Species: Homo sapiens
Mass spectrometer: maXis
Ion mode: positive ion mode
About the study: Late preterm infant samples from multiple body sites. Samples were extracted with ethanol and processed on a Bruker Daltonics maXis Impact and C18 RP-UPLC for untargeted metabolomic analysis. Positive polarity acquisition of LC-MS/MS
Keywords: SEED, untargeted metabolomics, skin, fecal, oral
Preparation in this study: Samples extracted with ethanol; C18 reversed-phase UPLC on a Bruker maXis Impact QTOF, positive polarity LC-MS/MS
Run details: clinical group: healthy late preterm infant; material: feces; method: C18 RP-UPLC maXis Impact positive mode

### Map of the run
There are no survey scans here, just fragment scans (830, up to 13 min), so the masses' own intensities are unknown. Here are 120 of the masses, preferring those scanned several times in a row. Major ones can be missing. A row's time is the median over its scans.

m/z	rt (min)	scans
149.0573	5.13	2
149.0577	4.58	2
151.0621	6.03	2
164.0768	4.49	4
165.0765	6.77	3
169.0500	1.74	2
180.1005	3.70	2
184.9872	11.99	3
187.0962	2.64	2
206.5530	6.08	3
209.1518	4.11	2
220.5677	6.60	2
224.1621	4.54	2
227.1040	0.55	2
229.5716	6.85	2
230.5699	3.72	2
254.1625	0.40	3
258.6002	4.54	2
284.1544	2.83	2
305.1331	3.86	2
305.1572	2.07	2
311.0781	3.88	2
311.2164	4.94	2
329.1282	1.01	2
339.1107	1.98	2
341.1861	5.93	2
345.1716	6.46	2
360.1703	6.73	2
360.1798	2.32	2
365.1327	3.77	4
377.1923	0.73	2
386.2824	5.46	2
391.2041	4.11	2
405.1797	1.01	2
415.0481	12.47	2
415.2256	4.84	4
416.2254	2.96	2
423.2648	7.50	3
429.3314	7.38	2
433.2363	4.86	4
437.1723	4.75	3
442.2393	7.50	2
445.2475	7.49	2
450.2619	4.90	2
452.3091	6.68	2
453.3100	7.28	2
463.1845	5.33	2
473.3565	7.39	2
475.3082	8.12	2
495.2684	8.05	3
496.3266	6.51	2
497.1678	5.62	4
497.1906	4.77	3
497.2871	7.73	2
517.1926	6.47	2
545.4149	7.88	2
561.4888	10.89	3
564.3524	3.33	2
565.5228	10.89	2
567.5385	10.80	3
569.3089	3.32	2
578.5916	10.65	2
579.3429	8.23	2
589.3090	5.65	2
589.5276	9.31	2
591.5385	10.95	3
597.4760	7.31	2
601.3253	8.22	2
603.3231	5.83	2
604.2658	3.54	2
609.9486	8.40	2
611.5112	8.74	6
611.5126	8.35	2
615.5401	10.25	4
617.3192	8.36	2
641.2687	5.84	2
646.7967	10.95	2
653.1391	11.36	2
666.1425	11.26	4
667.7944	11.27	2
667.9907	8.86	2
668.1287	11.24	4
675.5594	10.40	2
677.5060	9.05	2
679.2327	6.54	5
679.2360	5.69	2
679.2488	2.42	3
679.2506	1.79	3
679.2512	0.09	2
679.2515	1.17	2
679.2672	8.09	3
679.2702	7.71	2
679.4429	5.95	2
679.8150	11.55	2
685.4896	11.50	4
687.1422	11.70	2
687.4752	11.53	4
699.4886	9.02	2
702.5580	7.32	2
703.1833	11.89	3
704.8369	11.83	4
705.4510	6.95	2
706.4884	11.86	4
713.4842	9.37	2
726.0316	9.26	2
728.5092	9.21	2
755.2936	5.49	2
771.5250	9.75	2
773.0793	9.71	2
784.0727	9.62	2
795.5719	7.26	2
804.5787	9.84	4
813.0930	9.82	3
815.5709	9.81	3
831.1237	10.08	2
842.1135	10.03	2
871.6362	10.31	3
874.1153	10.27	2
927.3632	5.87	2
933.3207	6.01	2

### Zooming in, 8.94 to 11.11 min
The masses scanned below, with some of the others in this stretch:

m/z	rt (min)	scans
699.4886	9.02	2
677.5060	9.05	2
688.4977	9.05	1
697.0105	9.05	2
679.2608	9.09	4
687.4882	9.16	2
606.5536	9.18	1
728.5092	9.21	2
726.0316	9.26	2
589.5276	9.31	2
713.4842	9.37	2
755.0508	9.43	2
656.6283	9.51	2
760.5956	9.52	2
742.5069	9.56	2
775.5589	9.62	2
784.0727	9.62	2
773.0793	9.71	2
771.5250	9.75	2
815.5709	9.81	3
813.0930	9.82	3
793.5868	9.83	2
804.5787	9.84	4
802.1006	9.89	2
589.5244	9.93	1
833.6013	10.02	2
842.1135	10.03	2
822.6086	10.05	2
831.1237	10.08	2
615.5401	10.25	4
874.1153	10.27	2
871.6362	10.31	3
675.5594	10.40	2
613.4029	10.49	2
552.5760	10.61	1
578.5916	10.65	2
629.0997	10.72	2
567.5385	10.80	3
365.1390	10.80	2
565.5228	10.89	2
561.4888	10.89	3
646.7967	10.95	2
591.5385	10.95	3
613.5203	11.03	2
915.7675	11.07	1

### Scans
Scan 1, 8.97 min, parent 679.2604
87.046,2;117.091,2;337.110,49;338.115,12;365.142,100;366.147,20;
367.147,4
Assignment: Candidate ion formulas, none certain: C33H43O15+ 0.41. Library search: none.

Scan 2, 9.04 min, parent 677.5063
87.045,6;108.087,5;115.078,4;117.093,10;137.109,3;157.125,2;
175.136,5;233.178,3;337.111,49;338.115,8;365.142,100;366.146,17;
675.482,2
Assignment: Ion formula probably C37H70N2NaO7+. A better scan would help confirm this.

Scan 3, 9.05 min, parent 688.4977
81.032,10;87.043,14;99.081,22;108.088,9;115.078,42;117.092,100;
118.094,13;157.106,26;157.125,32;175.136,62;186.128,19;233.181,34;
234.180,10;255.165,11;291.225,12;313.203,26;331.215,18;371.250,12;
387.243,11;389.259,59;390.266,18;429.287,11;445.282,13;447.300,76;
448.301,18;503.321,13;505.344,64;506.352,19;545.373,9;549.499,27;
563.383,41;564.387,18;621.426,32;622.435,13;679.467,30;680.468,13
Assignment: Ion formula probably C37H70NO10+. Another ion of the same compound would help confirm this. Estimated probability 0.70.
Peak formulas, by exact mass:
  81.032 = C5H5O+
  87.043 = C4H7O2+
  99.081 = C6H11O+
  117.092 = C6H13O2+
  186.128 = C13H16N+
  429.287 = C23H41O7+
  445.282 = C23H41O8+
  447.300 = C23H43O8+
  503.321 = C26H47O9+
  545.373 = C29H53O9+
  563.383 = C29H55O10+
  622.435 = C35H60NO8+

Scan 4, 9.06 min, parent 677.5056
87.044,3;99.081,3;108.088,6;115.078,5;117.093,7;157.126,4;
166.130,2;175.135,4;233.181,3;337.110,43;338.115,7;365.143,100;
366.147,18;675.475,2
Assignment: Ion formula probably C37H70N2NaO7+. A better scan would help confirm this.

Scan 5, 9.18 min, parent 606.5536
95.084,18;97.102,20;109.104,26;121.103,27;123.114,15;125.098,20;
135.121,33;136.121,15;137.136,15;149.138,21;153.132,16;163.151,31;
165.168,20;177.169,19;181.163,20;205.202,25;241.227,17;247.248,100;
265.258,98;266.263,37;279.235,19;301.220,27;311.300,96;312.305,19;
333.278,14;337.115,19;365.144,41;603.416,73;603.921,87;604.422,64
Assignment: Low-mass fragments fit 149.138 C5H17N4O+, 125.098 C8H13O+, 121.103 C9H13+, 97.102 C7H13+. No confident formula. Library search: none.

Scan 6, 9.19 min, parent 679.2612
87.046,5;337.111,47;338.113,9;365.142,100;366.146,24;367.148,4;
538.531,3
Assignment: Candidate ion formulas, none certain: C33H43O15+ 0.35. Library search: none.

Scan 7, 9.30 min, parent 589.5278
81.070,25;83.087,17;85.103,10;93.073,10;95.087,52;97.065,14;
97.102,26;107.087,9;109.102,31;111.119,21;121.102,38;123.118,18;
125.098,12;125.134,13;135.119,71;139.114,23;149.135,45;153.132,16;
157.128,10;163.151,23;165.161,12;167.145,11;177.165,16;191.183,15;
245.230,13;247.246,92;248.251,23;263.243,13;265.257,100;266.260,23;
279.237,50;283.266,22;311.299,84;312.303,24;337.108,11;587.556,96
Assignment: Low-mass fragments fit 139.114 C9H15O+, 125.134 C9H17+, 125.098 C8H13O+, 123.118 C9H15+, 121.102 C9H13+, 109.102 C8H13+, 107.087 C8H11+, 97.102 C7H13+, 95.087 C7H11+, 85.103 C6H13+, 83.087 C6H11+. No confident formula. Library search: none.

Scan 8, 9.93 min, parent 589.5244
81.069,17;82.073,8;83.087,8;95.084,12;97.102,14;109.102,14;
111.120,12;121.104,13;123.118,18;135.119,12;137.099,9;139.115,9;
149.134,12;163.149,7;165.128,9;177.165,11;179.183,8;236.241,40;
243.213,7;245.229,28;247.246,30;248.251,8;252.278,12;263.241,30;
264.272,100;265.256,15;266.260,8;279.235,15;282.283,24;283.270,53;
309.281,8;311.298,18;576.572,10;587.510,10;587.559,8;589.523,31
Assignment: Ion formula probably C36H70NaO4+. A better scan would help confirm this. Some main peaks are unassigned, so the spectrum may be mixed.

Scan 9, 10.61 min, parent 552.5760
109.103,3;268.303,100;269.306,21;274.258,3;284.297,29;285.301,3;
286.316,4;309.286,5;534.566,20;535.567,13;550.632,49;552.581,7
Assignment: Ion C36H74NO2+, likely [M+H]+ of C36H73NO2; structure open. Estimated probability 0.98.
Chance of each structure for C36H73NO2 [M+H]+:
  0.25 N-[(2S,3R)-3-hydroxyoctadecan-2-yl]octadecanamide, CCCCCCCCCCCCCCCCCC(=O)NC(C)C(O)CCCCCCCCCCCCCCC
  0.06 N-(12-hydroxyoctadecyl)octadecanamide, CCCCCCCCCCCCCCCCCC(=O)NCCCCCCCCCCCC(O)CCCCCC
  0.69 none of these
Peak formulas, by exact mass:
  268.303 = C18H38N+
  284.297 = C18H38NO+
  534.566 = C36H72NO+

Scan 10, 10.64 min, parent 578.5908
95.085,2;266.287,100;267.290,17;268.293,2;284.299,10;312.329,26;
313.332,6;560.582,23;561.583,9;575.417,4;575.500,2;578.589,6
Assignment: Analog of Cer 40:1;O2; mass difference -44.0262, -C2H4O. Ion C38H76NO2+, neutral C38H75NO2. The scaffold is a hypothesis.
Peak formulas, by exact mass:
  95.085 = C7H11+
  266.287 = C18H36N+
  312.329 = C20H42NO+
  560.582 = C38H74NO+
  578.589 = precursor

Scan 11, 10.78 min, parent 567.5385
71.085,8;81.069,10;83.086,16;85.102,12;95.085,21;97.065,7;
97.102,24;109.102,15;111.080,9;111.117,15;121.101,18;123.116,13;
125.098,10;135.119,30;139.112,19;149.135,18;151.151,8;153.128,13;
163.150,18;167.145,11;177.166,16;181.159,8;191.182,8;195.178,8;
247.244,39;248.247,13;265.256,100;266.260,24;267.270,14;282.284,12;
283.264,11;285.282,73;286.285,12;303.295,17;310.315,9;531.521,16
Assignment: Composition C36H71O4+; not identified further.

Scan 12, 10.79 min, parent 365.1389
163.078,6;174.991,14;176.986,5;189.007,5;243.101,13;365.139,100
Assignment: Composition C20H22NaO5+; not identified further. A better scan would help confirm this.

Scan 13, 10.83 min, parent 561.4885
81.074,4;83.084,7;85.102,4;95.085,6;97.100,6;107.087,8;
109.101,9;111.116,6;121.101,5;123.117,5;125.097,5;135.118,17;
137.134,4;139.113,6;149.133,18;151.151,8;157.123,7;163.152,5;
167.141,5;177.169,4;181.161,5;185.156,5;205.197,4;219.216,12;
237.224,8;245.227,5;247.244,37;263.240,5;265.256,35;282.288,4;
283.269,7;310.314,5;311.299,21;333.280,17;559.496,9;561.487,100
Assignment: Composition C36H65O4+; not identified further. A better scan would help confirm this. Estimated probability 0.97.
Peak formulas, by exact mass:
  83.084 = C6H11+
  85.102 = C6H13+
  95.085 = C7H11+
  97.100 = C7H13+
  107.087 = C8H11+
  109.101 = C8H13+
  111.116 = C8H15+
  121.101 = C9H13+
  123.117 = C9H15+
  125.097 = C8H13O+
  135.118 = C10H15+
  137.134 = C10H17+
  139.113 = C9H15O+
  149.133 = C11H17+
  157.123 = C9H17O2+
  205.197 = C15H25+
  237.224 = C16H29O+
  245.227 = C18H29+
  247.244 = C18H31+
  265.256 = C18H33O+
  333.280 = C22H37O2+
  561.487 = precursor

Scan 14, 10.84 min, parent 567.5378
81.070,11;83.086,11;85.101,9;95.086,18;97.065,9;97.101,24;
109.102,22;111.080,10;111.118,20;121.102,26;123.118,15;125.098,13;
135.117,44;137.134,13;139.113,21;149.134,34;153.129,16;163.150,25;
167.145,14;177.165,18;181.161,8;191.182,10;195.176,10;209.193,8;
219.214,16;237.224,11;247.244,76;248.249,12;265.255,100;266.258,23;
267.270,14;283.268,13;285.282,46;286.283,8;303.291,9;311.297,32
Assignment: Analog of DG 34:1; mass difference -27.9949, -CO. So [M+H]+ of C36H70O4. Treat the relationship as a lead only.
Peak formulas, by exact mass:
  83.086 = C6H11+
  95.086 = C7H11+
  97.065 = C6H9O+
  97.101 = C7H13+
  109.102 = C8H13+
  111.080 = C7H11O+
  111.118 = C8H15+
  121.102 = C9H13+
  123.118 = C9H15+
  125.098 = C8H13O+
  135.117 = C10H15+
  137.134 = C10H17+
  139.113 = C9H15O+
  149.134 = C11H17+
  153.129 = C10H17O+
  167.145 = C11H19O+
  177.165 = C13H21+
  181.161 = C12H21O+
  195.176 = C13H23O+
  247.244 = C18H31+
  265.255 = C18H33O+
  285.282 = C18H37O2+
  311.297 = C20H39O2+

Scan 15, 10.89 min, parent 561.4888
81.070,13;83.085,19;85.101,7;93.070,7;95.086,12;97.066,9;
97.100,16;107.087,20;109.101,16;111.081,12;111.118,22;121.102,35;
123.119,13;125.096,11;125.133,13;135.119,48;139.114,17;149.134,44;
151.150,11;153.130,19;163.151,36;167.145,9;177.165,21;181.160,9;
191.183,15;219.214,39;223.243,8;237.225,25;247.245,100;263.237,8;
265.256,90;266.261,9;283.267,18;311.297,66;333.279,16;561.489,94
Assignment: Composition C36H65O4+; not identified further. A better scan would help confirm this. Estimated probability 0.91.
Peak formulas, by exact mass:
  81.070 = C6H9+
  83.085 = C6H11+
  85.101 = C6H13+
  93.070 = C7H9+
  95.086 = C7H11+
  97.066 = C6H9O+
  97.100 = C7H13+
  107.087 = C8H11+
  109.101 = C8H13+
  111.081 = C7H11O+
  111.118 = C8H15+
  121.102 = C9H13+
  125.096 = C8H13O+
  125.133 = C9H17+
  135.119 = C10H15+
  167.145 = C11H19O+
  177.165 = C13H21+
  181.160 = C12H21O+
  223.243 = C16H31+
  263.237 = C18H31O+
  265.256 = C18H33O+
  311.297 = C20H39O2+
  333.279 = C22H37O2+
  561.489 = precursor

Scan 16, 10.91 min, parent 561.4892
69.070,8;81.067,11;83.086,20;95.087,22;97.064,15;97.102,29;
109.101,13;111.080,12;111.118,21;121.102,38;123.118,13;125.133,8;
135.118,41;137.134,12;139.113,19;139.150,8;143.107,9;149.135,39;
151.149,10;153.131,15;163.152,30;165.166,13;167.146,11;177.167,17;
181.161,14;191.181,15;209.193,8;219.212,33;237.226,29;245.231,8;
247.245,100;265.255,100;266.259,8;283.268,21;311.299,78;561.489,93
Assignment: Composition C36H65O4+; not identified further. A better scan would help confirm this. Estimated probability 0.94.
Peak formulas, by exact mass:
  69.070 = C5H9+
  83.086 = C6H11+
  95.087 = C7H11+
  97.064 = C6H9O+
  97.102 = C7H13+
  109.101 = C8H13+
  111.080 = C7H11O+
  111.118 = C8H15+
  121.102 = C9H13+
  123.118 = C9H15+
  125.133 = C9H17+
  135.118 = C10H15+
  137.134 = C10H17+
  139.113 = C9H15O+
  143.107 = C8H15O2+
  151.149 = C11H19+
  191.181 = C14H23+
  219.212 = C16H27+
  247.245 = C18H31+
  265.255 = C18H33O+
  561.489 = precursor

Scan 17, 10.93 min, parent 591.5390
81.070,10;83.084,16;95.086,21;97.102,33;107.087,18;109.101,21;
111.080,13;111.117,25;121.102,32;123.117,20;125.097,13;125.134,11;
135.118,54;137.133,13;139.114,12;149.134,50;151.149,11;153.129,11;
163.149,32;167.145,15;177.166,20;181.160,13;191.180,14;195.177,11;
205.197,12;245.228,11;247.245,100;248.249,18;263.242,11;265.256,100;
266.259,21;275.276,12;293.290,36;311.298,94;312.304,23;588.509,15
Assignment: Composition C38H71O4+; not identified further. Estimated probability 0.94.
Peak formulas, by exact mass:
  81.070 = C6H9+
  83.084 = C6H11+
  95.086 = C7H11+
  97.102 = C7H13+
  107.087 = C8H11+
  109.101 = C8H13+
  111.080 = C7H11O+
  111.117 = C8H15+
  121.102 = C9H13+
  123.117 = C9H15+
  125.097 = C8H13O+
  125.134 = C9H17+
  135.118 = C10H15+
  137.133 = C10H17+
  139.114 = C9H15O+
  149.134 = C11H17+
  151.149 = C11H19+
  153.129 = C10H17O+
  163.149 = C12H19+
  167.145 = C11H19O+
  177.166 = C13H21+
  181.160 = C12H21O+
  191.180 = C14H23+
  205.197 = C15H25+
  245.228 = C18H29+
  247.245 = C18H31+
  275.276 = C20H35+
  311.298 = C20H39O2+

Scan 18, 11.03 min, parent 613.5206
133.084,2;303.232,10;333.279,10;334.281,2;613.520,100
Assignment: Ion formula probably C38H70NaO4+. Estimated probability 0.64.
Chance of each structure for C38H70O4 [M+Na]+:
  0.06 9-[(9Z,12Z)-octadeca-9,12-dienoyl]oxyicosanoic acid, CCCCCC=CCC=CCCCCCCCC(=O)OC(CCCCCCCCCCC)CCCCCCCC(=O)O
  0.06 CCCCCCCCC=CCCCCCCCCCC(=O)OC(CC=CCCCCCCCC(=O)O)CCCCCC
  0.05 8-[(9Z,12Z)-octadeca-9,12-dienoyl]oxyicosanoic acid, CCCCCC=CCC=CCCCCCCCC(=O)OC(CCCCCCCCCCCC)CCCCCCC(=O)O
  0.04 12-[(9Z,12Z)-octadeca-9,12-dienoyl]oxyicosanoic acid, CCCCCC=CCC=CCCCCCCCC(=O)OC(CCCCCCCC)CCCCCCCCCCC(=O)O
  0.04 11-[(9Z,12Z)-octadeca-9,12-dienoyl]oxyicosanoic acid, CCCCCC=CCC=CCCCCCCCC(=O)OC(CCCCCCCCC)CCCCCCCCCC(=O)O
  0.75 none of these

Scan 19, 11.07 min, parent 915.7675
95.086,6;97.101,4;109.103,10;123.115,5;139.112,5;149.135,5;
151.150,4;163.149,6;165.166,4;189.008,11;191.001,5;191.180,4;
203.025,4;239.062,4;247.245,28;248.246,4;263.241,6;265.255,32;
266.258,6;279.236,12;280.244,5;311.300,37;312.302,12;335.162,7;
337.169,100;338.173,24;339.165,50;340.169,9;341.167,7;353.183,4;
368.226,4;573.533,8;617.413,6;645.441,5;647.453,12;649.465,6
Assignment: Low-mass fragments fit 163.149 C12H19+, 109.103 C8H13+, 95.086 C7H11+. No confident formula. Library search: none.

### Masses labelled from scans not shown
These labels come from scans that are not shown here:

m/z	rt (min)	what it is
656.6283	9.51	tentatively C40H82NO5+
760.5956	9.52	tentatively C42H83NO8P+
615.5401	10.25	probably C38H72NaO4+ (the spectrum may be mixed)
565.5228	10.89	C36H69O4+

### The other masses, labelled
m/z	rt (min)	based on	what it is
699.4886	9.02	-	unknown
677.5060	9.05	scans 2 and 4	tentatively C37H70N2NaO7+
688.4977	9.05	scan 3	tentatively C37H70NO10+
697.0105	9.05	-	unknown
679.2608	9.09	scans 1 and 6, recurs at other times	unknown (perhaps background, or a peak's tail)
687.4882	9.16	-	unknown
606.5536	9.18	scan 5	unknown
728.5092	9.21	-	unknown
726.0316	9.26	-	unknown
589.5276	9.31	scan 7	unknown
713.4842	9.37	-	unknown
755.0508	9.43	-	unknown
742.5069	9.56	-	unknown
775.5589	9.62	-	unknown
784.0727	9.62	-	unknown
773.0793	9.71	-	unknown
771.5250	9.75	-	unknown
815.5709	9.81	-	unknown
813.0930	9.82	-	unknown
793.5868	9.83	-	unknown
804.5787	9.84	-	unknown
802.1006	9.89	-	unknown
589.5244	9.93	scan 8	tentatively C36H70NaO4+ (the spectrum may be mixed)
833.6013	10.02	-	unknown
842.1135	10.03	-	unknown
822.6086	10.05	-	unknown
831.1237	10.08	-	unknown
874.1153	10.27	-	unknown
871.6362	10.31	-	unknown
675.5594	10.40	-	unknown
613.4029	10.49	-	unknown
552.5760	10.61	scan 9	probably C36H73NO2 [M+H]+
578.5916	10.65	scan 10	C38H76NO2+
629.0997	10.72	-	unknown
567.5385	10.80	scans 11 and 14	probably C36H70O4 [M+H]+
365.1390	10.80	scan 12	probably C20H22NaO5+
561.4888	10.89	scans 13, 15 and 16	probably C36H65O4+
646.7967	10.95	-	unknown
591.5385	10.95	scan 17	C38H71O4+
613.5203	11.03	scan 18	tentatively C38H70NaO4+
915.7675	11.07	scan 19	unknown